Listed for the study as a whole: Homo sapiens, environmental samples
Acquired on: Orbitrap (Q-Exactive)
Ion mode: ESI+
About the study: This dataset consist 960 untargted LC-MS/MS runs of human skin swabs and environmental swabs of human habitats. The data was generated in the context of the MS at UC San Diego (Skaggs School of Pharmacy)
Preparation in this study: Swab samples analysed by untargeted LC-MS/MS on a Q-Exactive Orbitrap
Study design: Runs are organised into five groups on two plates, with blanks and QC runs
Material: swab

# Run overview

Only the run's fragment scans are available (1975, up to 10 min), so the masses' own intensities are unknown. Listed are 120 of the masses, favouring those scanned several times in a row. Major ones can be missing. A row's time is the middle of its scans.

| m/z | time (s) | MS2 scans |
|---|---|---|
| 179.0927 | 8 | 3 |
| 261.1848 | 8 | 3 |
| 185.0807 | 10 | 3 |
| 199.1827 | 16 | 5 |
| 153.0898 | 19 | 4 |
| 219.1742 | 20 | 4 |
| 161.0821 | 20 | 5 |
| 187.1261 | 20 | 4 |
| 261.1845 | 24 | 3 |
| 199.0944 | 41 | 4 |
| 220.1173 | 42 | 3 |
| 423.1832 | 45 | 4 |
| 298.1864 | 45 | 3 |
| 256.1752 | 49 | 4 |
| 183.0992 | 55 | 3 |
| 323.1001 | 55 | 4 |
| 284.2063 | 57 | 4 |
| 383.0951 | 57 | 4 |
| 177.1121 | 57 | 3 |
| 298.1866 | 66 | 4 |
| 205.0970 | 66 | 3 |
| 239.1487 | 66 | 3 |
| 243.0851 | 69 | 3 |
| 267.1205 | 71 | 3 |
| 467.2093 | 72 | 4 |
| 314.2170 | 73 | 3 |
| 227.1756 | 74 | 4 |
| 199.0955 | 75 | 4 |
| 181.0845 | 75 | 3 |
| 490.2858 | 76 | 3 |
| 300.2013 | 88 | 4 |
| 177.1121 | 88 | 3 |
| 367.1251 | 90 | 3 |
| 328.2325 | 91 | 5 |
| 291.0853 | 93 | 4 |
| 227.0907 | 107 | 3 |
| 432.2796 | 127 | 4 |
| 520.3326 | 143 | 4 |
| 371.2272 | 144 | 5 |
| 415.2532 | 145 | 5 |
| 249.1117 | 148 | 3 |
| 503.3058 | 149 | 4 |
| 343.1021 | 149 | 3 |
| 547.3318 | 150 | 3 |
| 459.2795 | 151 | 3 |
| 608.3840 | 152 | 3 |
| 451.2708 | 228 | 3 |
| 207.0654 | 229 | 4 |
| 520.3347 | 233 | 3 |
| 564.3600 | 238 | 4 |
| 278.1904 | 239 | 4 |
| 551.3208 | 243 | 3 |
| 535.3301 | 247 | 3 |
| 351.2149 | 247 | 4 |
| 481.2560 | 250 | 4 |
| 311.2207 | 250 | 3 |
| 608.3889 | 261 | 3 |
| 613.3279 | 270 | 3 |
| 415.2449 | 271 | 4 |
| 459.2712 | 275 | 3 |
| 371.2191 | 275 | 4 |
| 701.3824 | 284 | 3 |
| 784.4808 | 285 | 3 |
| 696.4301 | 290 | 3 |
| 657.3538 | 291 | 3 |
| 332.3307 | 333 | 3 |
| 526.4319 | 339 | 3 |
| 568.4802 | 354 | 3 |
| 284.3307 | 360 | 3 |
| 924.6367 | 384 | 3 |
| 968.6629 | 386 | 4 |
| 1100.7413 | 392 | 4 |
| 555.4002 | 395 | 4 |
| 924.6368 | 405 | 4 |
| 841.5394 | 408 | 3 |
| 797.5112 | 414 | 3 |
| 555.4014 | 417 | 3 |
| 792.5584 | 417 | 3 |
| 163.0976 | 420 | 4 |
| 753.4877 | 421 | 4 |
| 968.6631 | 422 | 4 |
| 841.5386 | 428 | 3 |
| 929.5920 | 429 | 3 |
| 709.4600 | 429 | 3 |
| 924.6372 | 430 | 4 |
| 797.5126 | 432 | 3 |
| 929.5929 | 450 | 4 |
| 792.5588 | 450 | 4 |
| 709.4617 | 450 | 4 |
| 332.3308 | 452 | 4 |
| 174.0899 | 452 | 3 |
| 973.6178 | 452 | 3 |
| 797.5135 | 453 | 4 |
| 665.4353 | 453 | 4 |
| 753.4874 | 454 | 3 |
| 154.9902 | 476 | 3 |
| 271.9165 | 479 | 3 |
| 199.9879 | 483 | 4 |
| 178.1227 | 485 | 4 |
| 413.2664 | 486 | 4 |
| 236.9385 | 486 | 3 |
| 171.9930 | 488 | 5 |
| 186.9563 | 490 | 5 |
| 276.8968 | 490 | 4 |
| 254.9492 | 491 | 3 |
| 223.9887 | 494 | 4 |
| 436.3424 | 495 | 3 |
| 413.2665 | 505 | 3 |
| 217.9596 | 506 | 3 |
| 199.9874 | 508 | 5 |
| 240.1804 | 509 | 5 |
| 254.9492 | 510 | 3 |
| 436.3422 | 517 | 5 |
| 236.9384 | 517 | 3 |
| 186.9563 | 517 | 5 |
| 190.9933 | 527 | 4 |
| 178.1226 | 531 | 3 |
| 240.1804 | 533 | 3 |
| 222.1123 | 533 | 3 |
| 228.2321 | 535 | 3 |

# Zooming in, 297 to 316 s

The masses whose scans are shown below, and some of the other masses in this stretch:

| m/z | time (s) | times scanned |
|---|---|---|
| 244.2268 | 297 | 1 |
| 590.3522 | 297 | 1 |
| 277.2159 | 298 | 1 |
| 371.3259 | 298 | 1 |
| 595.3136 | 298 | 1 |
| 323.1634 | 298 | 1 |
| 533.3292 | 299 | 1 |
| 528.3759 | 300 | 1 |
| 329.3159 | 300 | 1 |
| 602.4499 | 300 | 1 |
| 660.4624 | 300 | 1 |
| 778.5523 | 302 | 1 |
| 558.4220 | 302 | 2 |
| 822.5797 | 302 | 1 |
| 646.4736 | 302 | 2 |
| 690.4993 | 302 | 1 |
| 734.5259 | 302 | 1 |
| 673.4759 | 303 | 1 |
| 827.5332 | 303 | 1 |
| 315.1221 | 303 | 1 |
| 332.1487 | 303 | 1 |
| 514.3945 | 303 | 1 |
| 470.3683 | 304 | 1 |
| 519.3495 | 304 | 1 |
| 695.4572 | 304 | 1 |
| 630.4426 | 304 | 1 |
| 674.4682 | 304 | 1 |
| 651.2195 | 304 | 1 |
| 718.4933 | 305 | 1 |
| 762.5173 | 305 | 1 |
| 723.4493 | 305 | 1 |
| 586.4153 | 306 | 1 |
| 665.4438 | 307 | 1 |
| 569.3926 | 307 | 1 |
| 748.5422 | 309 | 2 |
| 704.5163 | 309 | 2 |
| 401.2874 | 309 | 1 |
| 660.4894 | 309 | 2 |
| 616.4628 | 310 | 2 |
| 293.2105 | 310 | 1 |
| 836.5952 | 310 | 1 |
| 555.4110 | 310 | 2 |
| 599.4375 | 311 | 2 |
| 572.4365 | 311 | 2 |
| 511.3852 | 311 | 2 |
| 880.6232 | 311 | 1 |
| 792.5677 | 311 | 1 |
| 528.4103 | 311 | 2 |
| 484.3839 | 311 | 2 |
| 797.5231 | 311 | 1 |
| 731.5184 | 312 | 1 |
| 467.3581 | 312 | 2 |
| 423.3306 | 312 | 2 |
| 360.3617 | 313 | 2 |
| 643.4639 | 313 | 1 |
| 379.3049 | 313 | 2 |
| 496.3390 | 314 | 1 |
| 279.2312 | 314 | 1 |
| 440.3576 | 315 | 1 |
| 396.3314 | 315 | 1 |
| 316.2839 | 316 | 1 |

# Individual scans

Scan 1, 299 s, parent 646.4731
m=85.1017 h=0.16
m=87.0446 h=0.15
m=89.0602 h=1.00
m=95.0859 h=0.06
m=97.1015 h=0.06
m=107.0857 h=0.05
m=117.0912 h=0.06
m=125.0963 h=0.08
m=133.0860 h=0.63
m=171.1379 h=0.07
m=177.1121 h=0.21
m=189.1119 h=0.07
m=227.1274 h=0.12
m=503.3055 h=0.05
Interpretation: Tentatively CCCCCCCCCOCCOCCOCCOCCOCCOCCOCCOCCOCCOCCOCCO or a related isomer (C31H64O12, [M+NH4]+). Estimated probability 0.50.
Chance of each structure for C31H64O12 [M+NH4]+: CCCCCCCCCOCCOCCOCCOCCOCCOCCOCCOCCOCCOCCOCCO 0.36; not listed 0.64

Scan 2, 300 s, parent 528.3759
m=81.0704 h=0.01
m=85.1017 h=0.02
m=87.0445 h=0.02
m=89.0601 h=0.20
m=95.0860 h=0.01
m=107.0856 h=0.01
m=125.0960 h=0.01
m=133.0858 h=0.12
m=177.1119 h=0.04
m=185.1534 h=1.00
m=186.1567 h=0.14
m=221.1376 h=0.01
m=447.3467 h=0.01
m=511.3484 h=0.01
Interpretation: Peaks explained: 185.1534 C11H21O2+, 89.0601 C4H9O2+. Tentatively CCCCCCCCC(=O)OCCOCCOCCOCCOCCOCCOCCOCCO (C25H50O10, [M+NH4]+). Estimated probability 0.62. Class: Fatty Acyls.
Chance of each structure for C25H50O10 [M+NH4]+: CCCCCCCCC(=O)OCCOCCOCCOCCOCCOCCOCCOCCO 0.62; not listed 0.38

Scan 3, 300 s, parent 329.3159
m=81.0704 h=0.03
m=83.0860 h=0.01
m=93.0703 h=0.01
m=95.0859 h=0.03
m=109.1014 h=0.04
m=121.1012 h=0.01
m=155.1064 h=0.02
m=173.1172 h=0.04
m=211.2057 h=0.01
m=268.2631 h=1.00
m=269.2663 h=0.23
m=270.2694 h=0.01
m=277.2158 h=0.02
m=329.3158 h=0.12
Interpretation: Likely N,N-dimethyl-3-(tetradecanoylamino)propan-1-amine oxide, CCCCCCCCCCCCCC(=O)NCCC[N+](C)(C)[O-] or a close isomer (C19H40N2O2, [M+H]+). Estimated probability 0.72. Class: Fatty Acyls.

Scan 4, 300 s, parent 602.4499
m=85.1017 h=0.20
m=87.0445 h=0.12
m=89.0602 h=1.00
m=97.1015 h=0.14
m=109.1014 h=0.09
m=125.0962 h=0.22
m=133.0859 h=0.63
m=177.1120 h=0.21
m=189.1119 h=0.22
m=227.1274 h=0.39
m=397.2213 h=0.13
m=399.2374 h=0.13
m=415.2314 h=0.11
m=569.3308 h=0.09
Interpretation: Fragment formulas: 227.1274 C12H19O4+, 189.1119 C9H17O4+, 125.0962 C8H13O+, 89.0602 C4H9O2+. Ion formula probably C29H64NO11+. Estimated probability 0.63.
Chance of each structure for C29H60O11 [M+NH4]+: CCCCCCCCCOCCOCCOCCOCCOCCOCCOCCOCCOCCOCCO 0.38; not listed 0.62

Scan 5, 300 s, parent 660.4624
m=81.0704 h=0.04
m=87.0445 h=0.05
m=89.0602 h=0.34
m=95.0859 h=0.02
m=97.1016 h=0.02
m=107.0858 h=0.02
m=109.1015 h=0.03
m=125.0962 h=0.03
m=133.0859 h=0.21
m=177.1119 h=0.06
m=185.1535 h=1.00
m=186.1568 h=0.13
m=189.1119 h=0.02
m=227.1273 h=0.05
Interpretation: Ranked ion formulas (unconfirmed): C35H67NO8P+, score 0.08. By mass alone: 89.0602 C4H9O2+, 87.0445 C4H7O2+. Often a marker: 89.0602 (polyethylene glycol unit); isomers are possible.

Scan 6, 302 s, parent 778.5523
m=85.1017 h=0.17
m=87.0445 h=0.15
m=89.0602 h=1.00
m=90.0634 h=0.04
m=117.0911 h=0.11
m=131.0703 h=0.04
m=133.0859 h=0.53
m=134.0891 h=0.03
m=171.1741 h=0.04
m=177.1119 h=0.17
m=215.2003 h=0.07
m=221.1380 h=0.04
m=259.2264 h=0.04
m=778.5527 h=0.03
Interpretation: Tentatively CCCCCCCCCOCCOCCOCCOCCOCCOCCOCCOCCOCCOCCOCCOCCOCCOCCO or a related isomer (C37H76O15, [M+NH4]+). Estimated probability 0.51.
Chance of each structure for C37H76O15 [M+NH4]+: CCCCCCCCCOCCOCCOCCOCCOCCOCCOCCOCCOCCOCCOCCOCCOCCOCCO 0.38; not listed 0.62

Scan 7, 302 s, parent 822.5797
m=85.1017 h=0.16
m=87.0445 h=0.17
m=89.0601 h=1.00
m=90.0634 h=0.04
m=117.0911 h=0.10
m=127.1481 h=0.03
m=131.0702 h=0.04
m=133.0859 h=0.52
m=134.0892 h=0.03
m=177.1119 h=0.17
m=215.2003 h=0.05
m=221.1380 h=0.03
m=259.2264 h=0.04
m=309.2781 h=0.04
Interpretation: Tentatively CCCCCCCCCOCCOCCOCCOCCOCCOCCOCCOCCOCCOCCOCCOCCOCCOCCOCCO or a related isomer (C39H80O16, [M+NH4]+). Estimated probability 0.50.
Chance of each structure for C39H80O16 [M+NH4]+: CCCCCCCCCOCCOCCOCCOCCOCCOCCOCCOCCOCCOCCOCCOCCOCCOCCOCCO 0.34; CCCCCCC(C)COCCOCCOCCOCCOCCOCCOCCOCCOCCOCCOCCOCCOCCOCCOCCO (in silico) 0.03; not listed 0.63

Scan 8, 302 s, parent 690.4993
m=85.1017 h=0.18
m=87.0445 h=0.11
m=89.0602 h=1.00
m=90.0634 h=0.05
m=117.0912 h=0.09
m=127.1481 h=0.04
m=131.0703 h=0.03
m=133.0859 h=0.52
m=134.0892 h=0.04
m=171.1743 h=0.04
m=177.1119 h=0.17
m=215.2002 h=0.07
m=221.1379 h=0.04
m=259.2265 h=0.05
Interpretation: Tentatively CCCCCCCCCOCCOCCOCCOCCOCCOCCOCCOCCOCCOCCOCCOCCO (C33H68O13, [M+NH4]+). Estimated probability 0.52. Class: Organooxygen compounds.
Chance of each structure for C33H68O13 [M+NH4]+: CCCCCCCCCOCCOCCOCCOCCOCCOCCOCCOCCOCCOCCOCCOCCO 0.52; not listed 0.48

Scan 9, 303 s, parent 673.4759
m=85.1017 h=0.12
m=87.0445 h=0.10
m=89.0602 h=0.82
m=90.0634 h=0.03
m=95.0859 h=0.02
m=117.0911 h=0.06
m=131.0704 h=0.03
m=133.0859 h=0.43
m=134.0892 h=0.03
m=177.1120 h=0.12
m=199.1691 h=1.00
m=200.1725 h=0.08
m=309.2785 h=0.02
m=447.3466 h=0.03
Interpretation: Fragments: 199.1691 C12H23O2+, 89.0602 C4H9O2+, 87.0445 C4H7O2+, 85.1017 C6H13+. Ion formula probably C33H69O13+. Estimated probability 0.77.

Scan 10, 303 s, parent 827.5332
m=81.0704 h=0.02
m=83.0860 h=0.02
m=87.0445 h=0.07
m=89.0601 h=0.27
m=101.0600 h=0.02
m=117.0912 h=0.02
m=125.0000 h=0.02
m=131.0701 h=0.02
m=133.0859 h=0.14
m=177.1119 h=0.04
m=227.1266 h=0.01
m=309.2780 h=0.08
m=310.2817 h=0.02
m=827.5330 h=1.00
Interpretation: Elutes with scan 7, and together they fit one molecule, C39H80O16, as [M+NH4]+ there and [M+Na]+ here. That would make the ion C39H80NaO16+.

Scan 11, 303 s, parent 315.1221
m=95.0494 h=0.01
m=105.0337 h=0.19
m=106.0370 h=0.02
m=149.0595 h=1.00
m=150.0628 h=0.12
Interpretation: Likely Diethylene glycol dibenzoate, O=C(OCCOCCOC(=O)c1ccccc1)c1ccccc1 or a close isomer (C18H18O5, [M+H]+). Estimated probability 0.89.
Chance of each structure for C18H18O5 [M+H]+: Diethylene glycol dibenzoate, O=C(OCCOCCOC(=O)c1ccccc1)c1ccccc1 0.42; not listed 0.58

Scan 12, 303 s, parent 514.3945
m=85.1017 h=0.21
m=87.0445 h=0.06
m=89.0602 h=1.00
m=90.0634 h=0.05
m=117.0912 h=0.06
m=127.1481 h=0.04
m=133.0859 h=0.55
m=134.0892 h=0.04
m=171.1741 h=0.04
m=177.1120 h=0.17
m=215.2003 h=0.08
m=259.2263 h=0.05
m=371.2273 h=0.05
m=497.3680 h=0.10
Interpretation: Tentatively CCCCCCCCCOCCOCCOCCOCCOCCOCCOCCOCCO (C25H52O9, [M+NH4]+). Estimated probability 0.65. Class: Organooxygen compounds.
Chance of each structure for C25H52O9 [M+NH4]+: CCCCCCCCCOCCOCCOCCOCCOCCOCCOCCOCCO 0.65; not listed 0.35

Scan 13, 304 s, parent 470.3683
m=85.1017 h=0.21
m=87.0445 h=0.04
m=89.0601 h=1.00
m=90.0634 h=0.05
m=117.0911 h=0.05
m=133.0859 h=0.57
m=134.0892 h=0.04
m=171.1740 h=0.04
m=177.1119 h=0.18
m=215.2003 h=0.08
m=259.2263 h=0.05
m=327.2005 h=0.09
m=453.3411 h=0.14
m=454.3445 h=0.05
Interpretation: Tentatively CCCCCCCCCOCCOCCOCCOCCOCCOCCOCCO (C23H48O8, [M+NH4]+). Estimated probability 0.62. Class: Organooxygen compounds.
Chance of each structure for C23H48O8 [M+NH4]+: CCCCCCCCCOCCOCCOCCOCCOCCOCCOCCO 0.62; not listed 0.38

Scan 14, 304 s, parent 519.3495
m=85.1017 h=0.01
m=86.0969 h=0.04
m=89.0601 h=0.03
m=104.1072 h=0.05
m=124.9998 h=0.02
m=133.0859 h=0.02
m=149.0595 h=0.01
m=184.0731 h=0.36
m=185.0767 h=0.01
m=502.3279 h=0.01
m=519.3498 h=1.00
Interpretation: Appears at about the same time as scan 12, and the two masses fit one molecule, C25H52O9, as [M+NH4]+ there and [M+Na]+ here. Going by this scan only: By mass alone: 104.1072 C5H14NO+, 89.0601 C4H9O2+, 86.0969 C5H12N+.

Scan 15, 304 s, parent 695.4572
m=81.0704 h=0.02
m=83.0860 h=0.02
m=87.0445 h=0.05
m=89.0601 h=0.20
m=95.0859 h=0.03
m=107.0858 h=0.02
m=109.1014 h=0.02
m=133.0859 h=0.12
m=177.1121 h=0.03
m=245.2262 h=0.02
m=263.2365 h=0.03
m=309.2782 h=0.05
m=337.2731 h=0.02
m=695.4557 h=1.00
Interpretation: Comes out with scan 8, and the two masses fit one molecule, C33H68O13, as [M+NH4]+ there and [M+Na]+ here. The ion is then C33H68NaO13+.

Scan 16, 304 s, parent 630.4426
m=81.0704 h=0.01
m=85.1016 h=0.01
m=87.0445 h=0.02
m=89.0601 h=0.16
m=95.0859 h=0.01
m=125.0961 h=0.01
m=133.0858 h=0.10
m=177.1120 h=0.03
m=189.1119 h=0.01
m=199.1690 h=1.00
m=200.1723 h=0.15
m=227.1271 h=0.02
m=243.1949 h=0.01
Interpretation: Likely CCCCCCCCCC(=O)OCCOCCOCCOCCOCCOCCOCCOCCOCCOCCO (C30H60O12, [M+NH4]+). Estimated probability 0.74.
Chance of each structure for C30H60O12 [M+NH4]+: CCCCCCCCCC(=O)OCCOCCOCCOCCOCCOCCOCCOCCOCCOCCO 0.74; not listed 0.26

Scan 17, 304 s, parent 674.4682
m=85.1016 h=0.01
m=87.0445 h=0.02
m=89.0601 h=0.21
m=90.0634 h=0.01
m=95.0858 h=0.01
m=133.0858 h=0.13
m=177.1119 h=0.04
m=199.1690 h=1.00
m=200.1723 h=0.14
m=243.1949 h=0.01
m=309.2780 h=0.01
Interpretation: Likely CCCCCCCCCC(=O)OCCOCCOCCOCCOCCOCCOCCOCCOCCOCCOCCO (C32H64O13, [M+NH4]+). Estimated probability 0.75. Class: Fatty Acyls.
Chance of each structure for C32H64O13 [M+NH4]+: CCCCCCCCCC(=O)OCCOCCOCCOCCOCCOCCOCCOCCOCCOCCOCCO 0.75; not listed 0.25

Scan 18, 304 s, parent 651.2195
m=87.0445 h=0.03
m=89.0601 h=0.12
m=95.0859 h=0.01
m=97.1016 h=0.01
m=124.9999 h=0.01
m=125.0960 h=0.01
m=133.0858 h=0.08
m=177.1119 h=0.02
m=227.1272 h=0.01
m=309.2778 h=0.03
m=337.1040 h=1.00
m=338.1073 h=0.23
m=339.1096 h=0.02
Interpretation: Comes out with scan 11, and the two masses fit one molecule, C18H18O5, as [M+H]+ there and [2M+Na]+ here. So this ion is probably C36H36NaO10+.

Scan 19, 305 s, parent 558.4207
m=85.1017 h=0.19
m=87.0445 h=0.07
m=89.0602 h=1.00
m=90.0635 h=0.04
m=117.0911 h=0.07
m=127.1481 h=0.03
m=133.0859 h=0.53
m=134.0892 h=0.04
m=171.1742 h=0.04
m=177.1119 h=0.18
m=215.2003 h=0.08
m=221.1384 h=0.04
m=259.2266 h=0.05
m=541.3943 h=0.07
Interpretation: Fragment formulas: 541.3943 C27H57O10+, 215.2003 C13H27O2+, 117.0911 C6H13O2+, 89.0602 C4H9O2+, 87.0445 C4H7O2+, 85.1017 C6H13+. Tentatively CCCCCCCCCOCCOCCOCCOCCOCCOCCOCCOCCOCCO (C27H56O10, [M+NH4]+). Estimated probability 0.70. Class: Organooxygen compounds.
Chance of each structure for C27H56O10 [M+NH4]+: CCCCCCCCCOCCOCCOCCOCCOCCOCCOCCOCCOCCO 0.70; not listed 0.30

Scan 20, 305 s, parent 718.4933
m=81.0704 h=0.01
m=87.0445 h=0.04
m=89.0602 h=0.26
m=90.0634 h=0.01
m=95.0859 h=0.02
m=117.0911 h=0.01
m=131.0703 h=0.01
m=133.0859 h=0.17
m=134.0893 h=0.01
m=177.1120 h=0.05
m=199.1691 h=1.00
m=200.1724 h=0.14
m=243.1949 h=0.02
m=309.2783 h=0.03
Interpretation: Tentatively CCCCCCCCCC(=O)OCCOCCOCCOCCOCCOCCOCCOCCOCCOCCOCCOCCO (C34H68O14, [M+NH4]+). Estimated probability 0.62.
Chance of each structure for C34H68O14 [M+NH4]+: CCCCCCCCCC(=O)OCCOCCOCCOCCOCCOCCOCCOCCOCCOCCOCCOCCO 0.62; not listed 0.38

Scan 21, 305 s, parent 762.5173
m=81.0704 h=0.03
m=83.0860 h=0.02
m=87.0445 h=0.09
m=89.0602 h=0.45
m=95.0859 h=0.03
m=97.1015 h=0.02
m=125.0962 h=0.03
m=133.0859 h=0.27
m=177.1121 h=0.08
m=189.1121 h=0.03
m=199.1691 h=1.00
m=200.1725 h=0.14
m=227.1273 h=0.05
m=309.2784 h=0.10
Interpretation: Tentatively CCCCCCCCCC(=O)OCCOCCOCCOCCOCCOCCOCCOCCOCCOCCOCCOCCOCCO (C36H72O15, [M+NH4]+). This scan alone may not settle the call. Estimated probability 0.60.
Chance of each structure for C36H72O15 [M+NH4]+: CCCCCCCCCC(=O)OCCOCCOCCOCCOCCOCCOCCOCCOCCOCCOCCOCCOCCO 0.60; not listed 0.40

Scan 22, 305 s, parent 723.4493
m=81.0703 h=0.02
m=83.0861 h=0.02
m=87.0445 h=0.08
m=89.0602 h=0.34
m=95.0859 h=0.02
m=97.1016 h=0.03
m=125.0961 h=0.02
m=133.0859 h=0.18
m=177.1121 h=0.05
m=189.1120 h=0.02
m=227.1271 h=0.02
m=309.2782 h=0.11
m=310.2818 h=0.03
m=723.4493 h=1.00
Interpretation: Appears at about the same time as scan 20, and together they fit one molecule, C34H68O14, as [M+NH4]+ there and [M+Na]+ here. Without that clue: Ion formula probably C39H64NO11+. What was isolated is the M+1 isotope of that ion. Estimated probability 0.64.

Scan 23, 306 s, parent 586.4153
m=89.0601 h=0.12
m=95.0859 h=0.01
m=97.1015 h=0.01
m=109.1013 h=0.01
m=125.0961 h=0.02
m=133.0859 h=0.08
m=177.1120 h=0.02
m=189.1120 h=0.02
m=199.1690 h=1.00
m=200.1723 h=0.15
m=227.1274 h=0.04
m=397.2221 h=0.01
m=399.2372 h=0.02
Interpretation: Fragment formulas: 199.1690 C12H23O2+, 89.0601 C4H9O2+. Likely CCCCCCCCCC(=O)OCCOCCOCCOCCOCCOCCOCCOCCOCCO (C28H56O11, [M+NH4]+). Estimated probability 0.74. Class: Fatty Acyls.
Chance of each structure for C28H56O11 [M+NH4]+: CCCCCCCCCC(=O)OCCOCCOCCOCCOCCOCCOCCOCCOCCO 0.74; not listed 0.26

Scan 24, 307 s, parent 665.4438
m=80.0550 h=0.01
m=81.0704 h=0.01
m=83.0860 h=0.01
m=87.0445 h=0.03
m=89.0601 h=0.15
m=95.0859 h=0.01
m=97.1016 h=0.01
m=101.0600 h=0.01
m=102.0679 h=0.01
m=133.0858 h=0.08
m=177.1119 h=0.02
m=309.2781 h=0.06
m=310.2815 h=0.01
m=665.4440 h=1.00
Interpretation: Elutes with scan 20, and together they fit one molecule, C34H68O14, as [M+NH4]+ there and [M+H-2H2O]+ here. From this scan alone: Ion C32H66NaO12+, likely [M+Na]+ of C32H66O12; structure open. Estimated probability 0.90. Class: Organooxygen compounds. Another ion of the same compound would help confirm this.

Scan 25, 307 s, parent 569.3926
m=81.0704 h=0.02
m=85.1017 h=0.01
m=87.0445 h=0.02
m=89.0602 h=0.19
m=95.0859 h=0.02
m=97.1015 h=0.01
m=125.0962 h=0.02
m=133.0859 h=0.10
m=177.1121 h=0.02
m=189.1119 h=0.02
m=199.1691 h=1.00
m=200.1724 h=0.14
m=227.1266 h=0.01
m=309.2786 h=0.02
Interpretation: Ranked ion formulas (unconfirmed): C30H59NaO6P+, score 0.09. By mass alone: 89.0602 C4H9O2+. Often a marker: 89.0602 (polyethylene glycol unit); isomers are possible.

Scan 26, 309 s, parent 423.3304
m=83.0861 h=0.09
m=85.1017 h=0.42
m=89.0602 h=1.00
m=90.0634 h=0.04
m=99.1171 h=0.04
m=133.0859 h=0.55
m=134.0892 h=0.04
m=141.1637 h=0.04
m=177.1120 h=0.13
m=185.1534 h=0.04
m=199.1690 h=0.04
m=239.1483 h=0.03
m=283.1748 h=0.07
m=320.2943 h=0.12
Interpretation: Peaks explained: 283.1748 C12H27O7+, 141.1637 C10H21+, 99.1171 C7H15+, 89.0602 C4H9O2+, 85.1017 C6H13+, 83.0861 C6H11+. Tentatively CCCCCCCCCCOCCOCCOCCOCCOCCOCCO or a related isomer (C22H46O7, [M+H]+). Estimated probability 0.62. Class: Organooxygen compounds.

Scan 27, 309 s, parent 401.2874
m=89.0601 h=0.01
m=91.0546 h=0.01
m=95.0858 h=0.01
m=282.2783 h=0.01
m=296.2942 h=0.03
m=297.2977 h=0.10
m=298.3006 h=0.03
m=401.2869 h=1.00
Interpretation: By mass alone: 95.0858 C7H11+, 91.0546 C7H7+, 89.0601 C4H9O2+.

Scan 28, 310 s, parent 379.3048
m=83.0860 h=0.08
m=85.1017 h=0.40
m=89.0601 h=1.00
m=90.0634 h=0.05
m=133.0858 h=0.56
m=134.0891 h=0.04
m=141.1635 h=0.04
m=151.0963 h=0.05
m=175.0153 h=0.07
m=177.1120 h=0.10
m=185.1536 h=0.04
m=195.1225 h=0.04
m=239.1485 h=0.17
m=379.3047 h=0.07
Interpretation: Tentatively 2-[2-[2-[2-(2-decoxyethoxy)ethoxy]ethoxy]ethoxy]ethanol, CCCCCCCCCCOCCOCCOCCOCCOCCO or a related isomer (C20H42O6, [M+H]+). Estimated probability 0.63. Class: Organooxygen compounds.

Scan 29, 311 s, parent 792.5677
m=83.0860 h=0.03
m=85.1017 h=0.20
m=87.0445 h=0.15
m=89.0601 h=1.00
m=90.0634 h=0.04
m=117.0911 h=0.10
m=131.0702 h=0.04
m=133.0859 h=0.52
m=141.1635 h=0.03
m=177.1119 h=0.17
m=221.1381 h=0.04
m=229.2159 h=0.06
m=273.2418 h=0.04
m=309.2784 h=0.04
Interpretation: Tentatively CCCCCCCCCCOCCOCCOCCOCCOCCOCCOCCOCCOCCOCCOCCOCCOCCOCCO or a related isomer (C38H78O15, [M+NH4]+). Estimated probability 0.69. Class: Organooxygen compounds.

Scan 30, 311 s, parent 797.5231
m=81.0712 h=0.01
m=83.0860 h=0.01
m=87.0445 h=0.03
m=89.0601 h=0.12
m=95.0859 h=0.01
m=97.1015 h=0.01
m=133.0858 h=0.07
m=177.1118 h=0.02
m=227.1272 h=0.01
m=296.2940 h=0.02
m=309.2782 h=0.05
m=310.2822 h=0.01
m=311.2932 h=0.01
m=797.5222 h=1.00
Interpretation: Appears at about the same time as scan 29, and the two masses fit one molecule, C38H78O15, as [M+NH4]+ there and [M+Na]+ here. Tentatively CCCCCCCCCCOCCOCCOCCOCCOCCOCCOCCOCCOCCOCCOCCOCCOCCOCCO or a related isomer (C38H78O15, [M+Na]+). Estimated probability 0.65. Class: Organooxygen compounds. Another ion of the same compound would help confirm this.

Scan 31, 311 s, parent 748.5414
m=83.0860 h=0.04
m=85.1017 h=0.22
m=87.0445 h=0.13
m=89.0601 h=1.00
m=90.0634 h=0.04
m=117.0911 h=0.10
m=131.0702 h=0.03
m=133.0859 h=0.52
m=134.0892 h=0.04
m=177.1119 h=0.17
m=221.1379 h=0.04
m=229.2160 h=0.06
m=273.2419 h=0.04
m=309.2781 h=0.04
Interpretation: Ion C36H78NO14+, likely [M+NH4]+ of C36H74O14; structure open. This scan alone may not settle the call. Estimated probability 0.73.
Chance of each structure for C36H74O14 [M+NH4]+: CCCCCCCCCCOCCOCCOCCOCCOCCOCCOCCOCCOCCOCCOCCOCCOCCO 0.28; not listed 0.72

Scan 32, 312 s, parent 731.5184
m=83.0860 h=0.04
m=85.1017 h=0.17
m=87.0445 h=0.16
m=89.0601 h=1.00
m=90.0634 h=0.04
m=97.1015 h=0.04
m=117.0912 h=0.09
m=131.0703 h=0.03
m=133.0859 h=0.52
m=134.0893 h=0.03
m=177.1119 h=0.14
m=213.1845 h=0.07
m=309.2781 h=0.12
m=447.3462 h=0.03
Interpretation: Comes out with scan 31, and together they fit one molecule, C36H74O14, as [M+NH4]+ there and [M+H]+ here. Without that clue: By mass alone: 117.0912 C6H13O2+, 89.0601 C4H9O2+, 87.0445 C4H7O2+, 85.1017 C6H13+. Often a marker: 89.0601 (polyethylene glycol unit); isomers are possible.

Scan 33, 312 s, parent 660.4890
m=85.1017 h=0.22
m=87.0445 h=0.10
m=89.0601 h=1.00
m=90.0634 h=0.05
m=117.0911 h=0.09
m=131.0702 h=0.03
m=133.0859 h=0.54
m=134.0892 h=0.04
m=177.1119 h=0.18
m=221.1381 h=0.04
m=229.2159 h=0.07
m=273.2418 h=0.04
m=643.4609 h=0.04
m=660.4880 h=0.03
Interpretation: Tentatively CCCCCCCCCCOCCOCCOCCOCCOCCOCCOCCOCCOCCOCCOCCO or a related isomer (C32H66O12, [M+NH4]+). Estimated probability 0.58. Class: Organooxygen compounds.

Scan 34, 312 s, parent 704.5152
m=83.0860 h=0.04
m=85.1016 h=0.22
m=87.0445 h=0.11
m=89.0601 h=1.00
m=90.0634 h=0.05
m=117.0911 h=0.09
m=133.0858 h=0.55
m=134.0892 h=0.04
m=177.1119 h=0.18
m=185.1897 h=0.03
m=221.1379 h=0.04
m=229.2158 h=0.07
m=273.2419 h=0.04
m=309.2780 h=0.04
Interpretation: Assigned product ions: 89.0601 C4H9O2+, 85.1016 C6H13+. Tentatively CCCCCCCCCCOCCOCCOCCOCCOCCOCCOCCOCCOCCOCCOCCOCCO or a related isomer (C34H70O13, [M+NH4]+). Estimated probability 0.54. Class: Organooxygen compounds.

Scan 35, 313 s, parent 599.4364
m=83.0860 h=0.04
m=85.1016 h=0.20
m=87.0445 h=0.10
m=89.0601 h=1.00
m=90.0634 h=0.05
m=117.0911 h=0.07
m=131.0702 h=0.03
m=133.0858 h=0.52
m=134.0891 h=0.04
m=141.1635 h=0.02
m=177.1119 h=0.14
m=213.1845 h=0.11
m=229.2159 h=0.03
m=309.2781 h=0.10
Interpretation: Tentatively CCCCCCCCCCOCCOCCOCCOCCOCCOCCOCCOCCOCCOCCO or a related isomer (C30H62O11, [M+H]+). Estimated probability 0.57. Class: Organooxygen compounds.

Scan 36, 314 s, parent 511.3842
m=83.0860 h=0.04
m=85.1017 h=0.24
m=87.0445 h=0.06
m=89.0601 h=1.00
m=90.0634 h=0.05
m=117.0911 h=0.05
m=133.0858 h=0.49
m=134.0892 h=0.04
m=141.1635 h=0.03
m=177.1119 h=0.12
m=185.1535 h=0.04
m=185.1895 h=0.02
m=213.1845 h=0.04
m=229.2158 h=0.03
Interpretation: Tentatively CCCCCCCCCCOCCOCCOCCOCCOCCOCCOCCOCCO or a related isomer (C26H54O9, [M+H]+). Estimated probability 0.60. Class: Organooxygen compounds.

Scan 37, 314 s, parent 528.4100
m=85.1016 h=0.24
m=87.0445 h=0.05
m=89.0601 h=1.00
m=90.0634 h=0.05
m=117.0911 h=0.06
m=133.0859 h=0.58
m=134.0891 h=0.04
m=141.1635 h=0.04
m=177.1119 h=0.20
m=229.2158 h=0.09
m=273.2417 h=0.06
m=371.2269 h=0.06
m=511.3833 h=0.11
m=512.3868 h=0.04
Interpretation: Elutes with scan 36, and the two masses fit one molecule, C26H54O9, as [M+H]+ there and [M+NH4]+ here. Fragment formulas: 89.0601 C4H9O2+, 85.1016 C6H13+. Tentatively CCCCCCCCCCOCCOCCOCCOCCOCCOCCOCCOCCO or a related isomer (C26H54O9, [M+NH4]+). Estimated probability 0.57. Class: Organooxygen compounds.

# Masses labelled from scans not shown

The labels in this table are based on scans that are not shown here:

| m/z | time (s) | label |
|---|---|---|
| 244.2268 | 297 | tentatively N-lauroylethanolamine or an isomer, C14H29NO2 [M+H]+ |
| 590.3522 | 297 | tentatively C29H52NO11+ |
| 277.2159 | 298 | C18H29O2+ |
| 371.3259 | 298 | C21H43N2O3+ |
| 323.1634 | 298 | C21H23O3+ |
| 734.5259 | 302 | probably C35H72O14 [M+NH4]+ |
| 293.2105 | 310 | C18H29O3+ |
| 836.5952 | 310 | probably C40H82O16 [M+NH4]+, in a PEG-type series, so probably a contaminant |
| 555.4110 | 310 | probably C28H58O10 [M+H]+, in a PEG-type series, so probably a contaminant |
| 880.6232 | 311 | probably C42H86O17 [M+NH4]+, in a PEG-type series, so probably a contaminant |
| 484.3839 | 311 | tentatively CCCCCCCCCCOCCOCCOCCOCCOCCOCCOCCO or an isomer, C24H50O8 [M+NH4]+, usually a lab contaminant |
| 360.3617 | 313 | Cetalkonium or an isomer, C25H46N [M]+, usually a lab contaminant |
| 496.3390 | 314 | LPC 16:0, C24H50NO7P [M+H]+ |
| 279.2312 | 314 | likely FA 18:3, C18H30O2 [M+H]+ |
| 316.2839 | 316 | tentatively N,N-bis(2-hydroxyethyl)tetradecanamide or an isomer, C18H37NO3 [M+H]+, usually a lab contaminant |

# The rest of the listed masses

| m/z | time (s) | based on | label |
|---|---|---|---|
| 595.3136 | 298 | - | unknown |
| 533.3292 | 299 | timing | probably [M+Na]+ of the molecule that gives 528.3759 (tentatively CCCCCCCCC(=O)OCCOCCOCCOCCOCCOCCOCCOCCO), usually a lab contaminant |
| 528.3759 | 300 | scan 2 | tentatively CCCCCCCCC(=O)OCCOCCOCCOCCOCCOCCOCCOCCO, C25H50O10 [M+NH4]+, usually a lab contaminant |
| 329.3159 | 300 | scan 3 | likely N,N-dimethyl-3-(tetradecanoylamino)propan-1-amine oxide or an isomer, C19H40N2O2 [M+H]+, usually a lab contaminant |
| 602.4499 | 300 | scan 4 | tentatively C29H64NO11+ |
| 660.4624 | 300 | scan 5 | unknown |
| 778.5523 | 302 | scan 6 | tentatively CCCCCCCCCOCCOCCOCCOCCOCCOCCOCCOCCOCCOCCOCCOCCOCCOCCO or an isomer, C37H76O15 [M+NH4]+, usually a lab contaminant |
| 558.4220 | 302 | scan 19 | tentatively CCCCCCCCCOCCOCCOCCOCCOCCOCCOCCOCCOCCO, C27H56O10 [M+NH4]+, usually a lab contaminant |
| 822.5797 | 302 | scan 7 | tentatively CCCCCCCCCOCCOCCOCCOCCOCCOCCOCCOCCOCCOCCOCCOCCOCCOCCOCCO or an isomer, C39H80O16 [M+NH4]+, usually a lab contaminant |
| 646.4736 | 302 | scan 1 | tentatively CCCCCCCCCOCCOCCOCCOCCOCCOCCOCCOCCOCCOCCOCCO or an isomer, C31H64O12 [M+NH4]+, usually a lab contaminant |
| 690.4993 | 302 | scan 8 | tentatively CCCCCCCCCOCCOCCOCCOCCOCCOCCOCCOCCOCCOCCOCCOCCO, C33H68O13 [M+NH4]+, usually a lab contaminant |
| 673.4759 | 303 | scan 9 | tentatively C33H69O13+ |
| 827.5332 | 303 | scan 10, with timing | probably [M+Na]+ of the molecule that gives 822.5797 (C39H80O16), usually a lab contaminant |
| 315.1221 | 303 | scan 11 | likely Diethylene glycol dibenzoate or an isomer, C18H18O5 [M+H]+, usually a lab contaminant |
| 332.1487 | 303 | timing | probably [M+NH4]+ of the molecule that gives 315.1221 (likely Diethylene glycol dibenzoate or an isomer), usually a lab contaminant |
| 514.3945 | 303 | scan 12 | tentatively CCCCCCCCCOCCOCCOCCOCCOCCOCCOCCOCCO, C25H52O9 [M+NH4]+, usually a lab contaminant |
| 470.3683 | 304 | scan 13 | tentatively CCCCCCCCCOCCOCCOCCOCCOCCOCCOCCO, C23H48O8 [M+NH4]+, usually a lab contaminant |
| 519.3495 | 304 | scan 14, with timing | probably [M+Na]+ of the molecule that gives 514.3945 (tentatively CCCCCCCCCOCCOCCOCCOCCOCCOCCOCCOCCO), usually a lab contaminant |
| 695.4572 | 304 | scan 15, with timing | probably [M+Na]+ of the molecule that gives 690.4993 (C33H68O13), usually a lab contaminant |
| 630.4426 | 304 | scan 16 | likely CCCCCCCCCC(=O)OCCOCCOCCOCCOCCOCCOCCOCCOCCOCCO, C30H60O12 [M+NH4]+, usually a lab contaminant |
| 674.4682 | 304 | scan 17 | likely CCCCCCCCCC(=O)OCCOCCOCCOCCOCCOCCOCCOCCOCCOCCOCCO, C32H64O13 [M+NH4]+, usually a lab contaminant |
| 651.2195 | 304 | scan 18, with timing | probably [2M+Na]+ of the molecule that gives 315.1221 (likely Diethylene glycol dibenzoate or an isomer), usually a lab contaminant |
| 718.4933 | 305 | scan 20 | tentatively CCCCCCCCCC(=O)OCCOCCOCCOCCOCCOCCOCCOCCOCCOCCOCCOCCO, C34H68O14 [M+NH4]+, usually a lab contaminant |
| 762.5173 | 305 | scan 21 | tentatively CCCCCCCCCC(=O)OCCOCCOCCOCCOCCOCCOCCOCCOCCOCCOCCOCCOCCO, C36H72O15 [M+NH4]+, usually a lab contaminant |
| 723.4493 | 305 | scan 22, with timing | probably [M+Na]+ of the molecule that gives 718.4933 (C34H68O14), usually a lab contaminant |
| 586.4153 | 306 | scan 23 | likely CCCCCCCCCC(=O)OCCOCCOCCOCCOCCOCCOCCOCCOCCO, C28H56O11 [M+NH4]+, usually a lab contaminant |
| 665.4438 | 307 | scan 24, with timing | probably [M+Na]+ of the molecule that gives 660.4894 (tentatively CCCCCCCCCCOCCOCCOCCOCCOCCOCCOCCOCCOCCOCCOCCO or an isomer), usually a lab contaminant |
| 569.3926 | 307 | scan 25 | unknown |
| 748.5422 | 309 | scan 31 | probably C36H74O14 [M+NH4]+, in a PEG-type series, so probably a contaminant |
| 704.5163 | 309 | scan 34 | tentatively CCCCCCCCCCOCCOCCOCCOCCOCCOCCOCCOCCOCCOCCOCCOCCO or an isomer, C34H70O13 [M+NH4]+, usually a lab contaminant |
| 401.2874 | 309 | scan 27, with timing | probably [M+Na]+ of the molecule that gives 379.3049 (C20H42O6), usually a lab contaminant |
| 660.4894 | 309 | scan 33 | tentatively CCCCCCCCCCOCCOCCOCCOCCOCCOCCOCCOCCOCCOCCOCCO or an isomer, C32H66O12 [M+NH4]+, usually a lab contaminant |
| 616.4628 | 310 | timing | probably [M+NH4]+ of the molecule that gives 599.4375 (tentatively CCCCCCCCCCOCCOCCOCCOCCOCCOCCOCCOCCOCCOCCO or an isomer), usually a lab contaminant |
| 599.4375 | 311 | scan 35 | tentatively CCCCCCCCCCOCCOCCOCCOCCOCCOCCOCCOCCOCCOCCO or an isomer, C30H62O11 [M+H]+, usually a lab contaminant |
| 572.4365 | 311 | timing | probably [M+NH4]+ of the molecule that gives 555.4110 (C28H58O10), in a PEG-type series, so probably a contaminant |
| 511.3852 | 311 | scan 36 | tentatively CCCCCCCCCCOCCOCCOCCOCCOCCOCCOCCOCCO or an isomer, C26H54O9 [M+H]+, usually a lab contaminant |
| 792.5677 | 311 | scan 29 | tentatively CCCCCCCCCCOCCOCCOCCOCCOCCOCCOCCOCCOCCOCCOCCOCCOCCOCCO or an isomer, C38H78O15 [M+NH4]+, usually a lab contaminant |
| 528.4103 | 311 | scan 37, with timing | probably [M+NH4]+ of the molecule that gives 511.3852 (tentatively CCCCCCCCCCOCCOCCOCCOCCOCCOCCOCCOCCO or an isomer), usually a lab contaminant |
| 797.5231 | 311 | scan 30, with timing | probably [M+Na]+ of the molecule that gives 792.5677 (C38H78O15), usually a lab contaminant |
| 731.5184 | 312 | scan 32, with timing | probably [M+H]+ of the molecule that gives 748.5422 (C36H74O14), in a PEG-type series, so probably a contaminant |
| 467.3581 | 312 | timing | probably [M+H]+ of the molecule that gives 484.3839 (tentatively CCCCCCCCCCOCCOCCOCCOCCOCCOCCOCCO or an isomer), usually a lab contaminant |
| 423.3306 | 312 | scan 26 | tentatively CCCCCCCCCCOCCOCCOCCOCCOCCOCCO or an isomer, C22H46O7 [M+H]+, usually a lab contaminant |
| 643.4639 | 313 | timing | probably [M+H]+ of the molecule that gives 660.4894 (tentatively CCCCCCCCCCOCCOCCOCCOCCOCCOCCOCCOCCOCCOCCOCCO or an isomer), usually a lab contaminant |
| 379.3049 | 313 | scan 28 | tentatively 2-[2-[2-[2-(2-decoxyethoxy)ethoxy]ethoxy]ethoxy]ethanol or an isomer, C20H42O6 [M+H]+, usually a lab contaminant |
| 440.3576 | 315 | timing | probably [M+NH4]+ of the molecule that gives 423.3306 (tentatively CCCCCCCCCCOCCOCCOCCOCCOCCOCCO or an isomer), usually a lab contaminant |
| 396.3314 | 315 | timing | probably [M+NH4]+ of the molecule that gives 379.3049 (C20H42O6), usually a lab contaminant |

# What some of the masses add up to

- At 300 s, 2 masses probably come from one molecule, tentatively CCCCCCCCC(=O)OCCOCCOCCOCCOCCOCCOCCOCCO (C25H50O10), usually a lab contaminant: 528.3759 [M+NH4]+ and 533.3292 [M+Na]+.
- At 302 s, 2 masses probably come from one molecule, tentatively CCCCCCCCCOCCOCCOCCOCCOCCOCCOCCOCCOCCOCCOCCOCCOCCOCCOCCO or an isomer (C39H80O16), usually a lab contaminant: 822.5797 [M+NH4]+ and 827.5332 [M+Na]+.
- At 302 s, 2 masses probably come from one molecule, tentatively CCCCCCCCCOCCOCCOCCOCCOCCOCCOCCOCCOCCOCCOCCOCCO (C33H68O13), usually a lab contaminant: 690.4993 [M+NH4]+ and 695.4572 [M+Na]+.
- At 303 s, 3 masses probably come from one molecule, likely Diethylene glycol dibenzoate or an isomer (C18H18O5), usually a lab contaminant: 315.1221 [M+H]+, 332.1487 [M+NH4]+ and 651.2195 [2M+Na]+.
- At 303 s, 2 masses probably come from one molecule, tentatively CCCCCCCCCOCCOCCOCCOCCOCCOCCOCCOCCO (C25H52O9), usually a lab contaminant: 514.3945 [M+NH4]+ and 519.3495 [M+Na]+.
- At 305 s, 2 masses probably come from one molecule, tentatively CCCCCCCCCC(=O)OCCOCCOCCOCCOCCOCCOCCOCCOCCOCCOCCOCCO (C34H68O14), usually a lab contaminant: 718.4933 [M+NH4]+ and 723.4493 [M+Na]+.
- At 309 s, 2 masses probably come from one molecule, C36H74O14, in a PEG-type series, so probably a contaminant: 748.5422 [M+NH4]+ and 731.5184 [M+H]+.
- At 309 s, 3 masses probably come from one molecule, tentatively CCCCCCCCCCOCCOCCOCCOCCOCCOCCOCCOCCOCCOCCOCCO or an isomer (C32H66O12), usually a lab contaminant: 660.4894 [M+NH4]+, 643.4639 [M+H]+ and 665.4438 [M+Na]+.
- At 310 s, 2 masses probably come from one molecule, C28H58O10, in a PEG-type series, so probably a contaminant: 555.4110 [M+H]+ and 572.4365 [M+NH4]+.
- At 311 s, 2 masses probably come from one molecule, tentatively CCCCCCCCCCOCCOCCOCCOCCOCCOCCOCCOCCOCCOCCO or an isomer (C30H62O11), usually a lab contaminant: 599.4375 [M+H]+ and 616.4628 [M+NH4]+.
- At 311 s, 2 masses probably come from one molecule, tentatively CCCCCCCCCCOCCOCCOCCOCCOCCOCCOCCOCCO or an isomer (C26H54O9), usually a lab contaminant: 511.3852 [M+H]+ and 528.4103 [M+NH4]+.
- At 311 s, 2 masses probably come from one molecule, tentatively CCCCCCCCCCOCCOCCOCCOCCOCCOCCOCCOCCOCCOCCOCCOCCOCCOCCO or an isomer (C38H78O15), usually a lab contaminant: 792.5677 [M+NH4]+ and 797.5231 [M+Na]+.
- At 311 s, 2 masses probably come from one molecule, tentatively CCCCCCCCCCOCCOCCOCCOCCOCCOCCOCCO or an isomer (C24H50O8), usually a lab contaminant: 484.3839 [M+NH4]+ and 467.3581 [M+H]+.
- At 312 s, 2 masses probably come from one molecule, tentatively CCCCCCCCCCOCCOCCOCCOCCOCCOCCO or an isomer (C22H46O7), usually a lab contaminant: 423.3306 [M+H]+ and 440.3576 [M+NH4]+.
- At 313 s, 3 masses probably come from one molecule, tentatively 2-[2-[2-[2-(2-decoxyethoxy)ethoxy]ethoxy]ethoxy]ethanol or an isomer (C20H42O6), usually a lab contaminant: 379.3049 [M+H]+, 401.2874 [M+Na]+ and 396.3314 [M+NH4]+.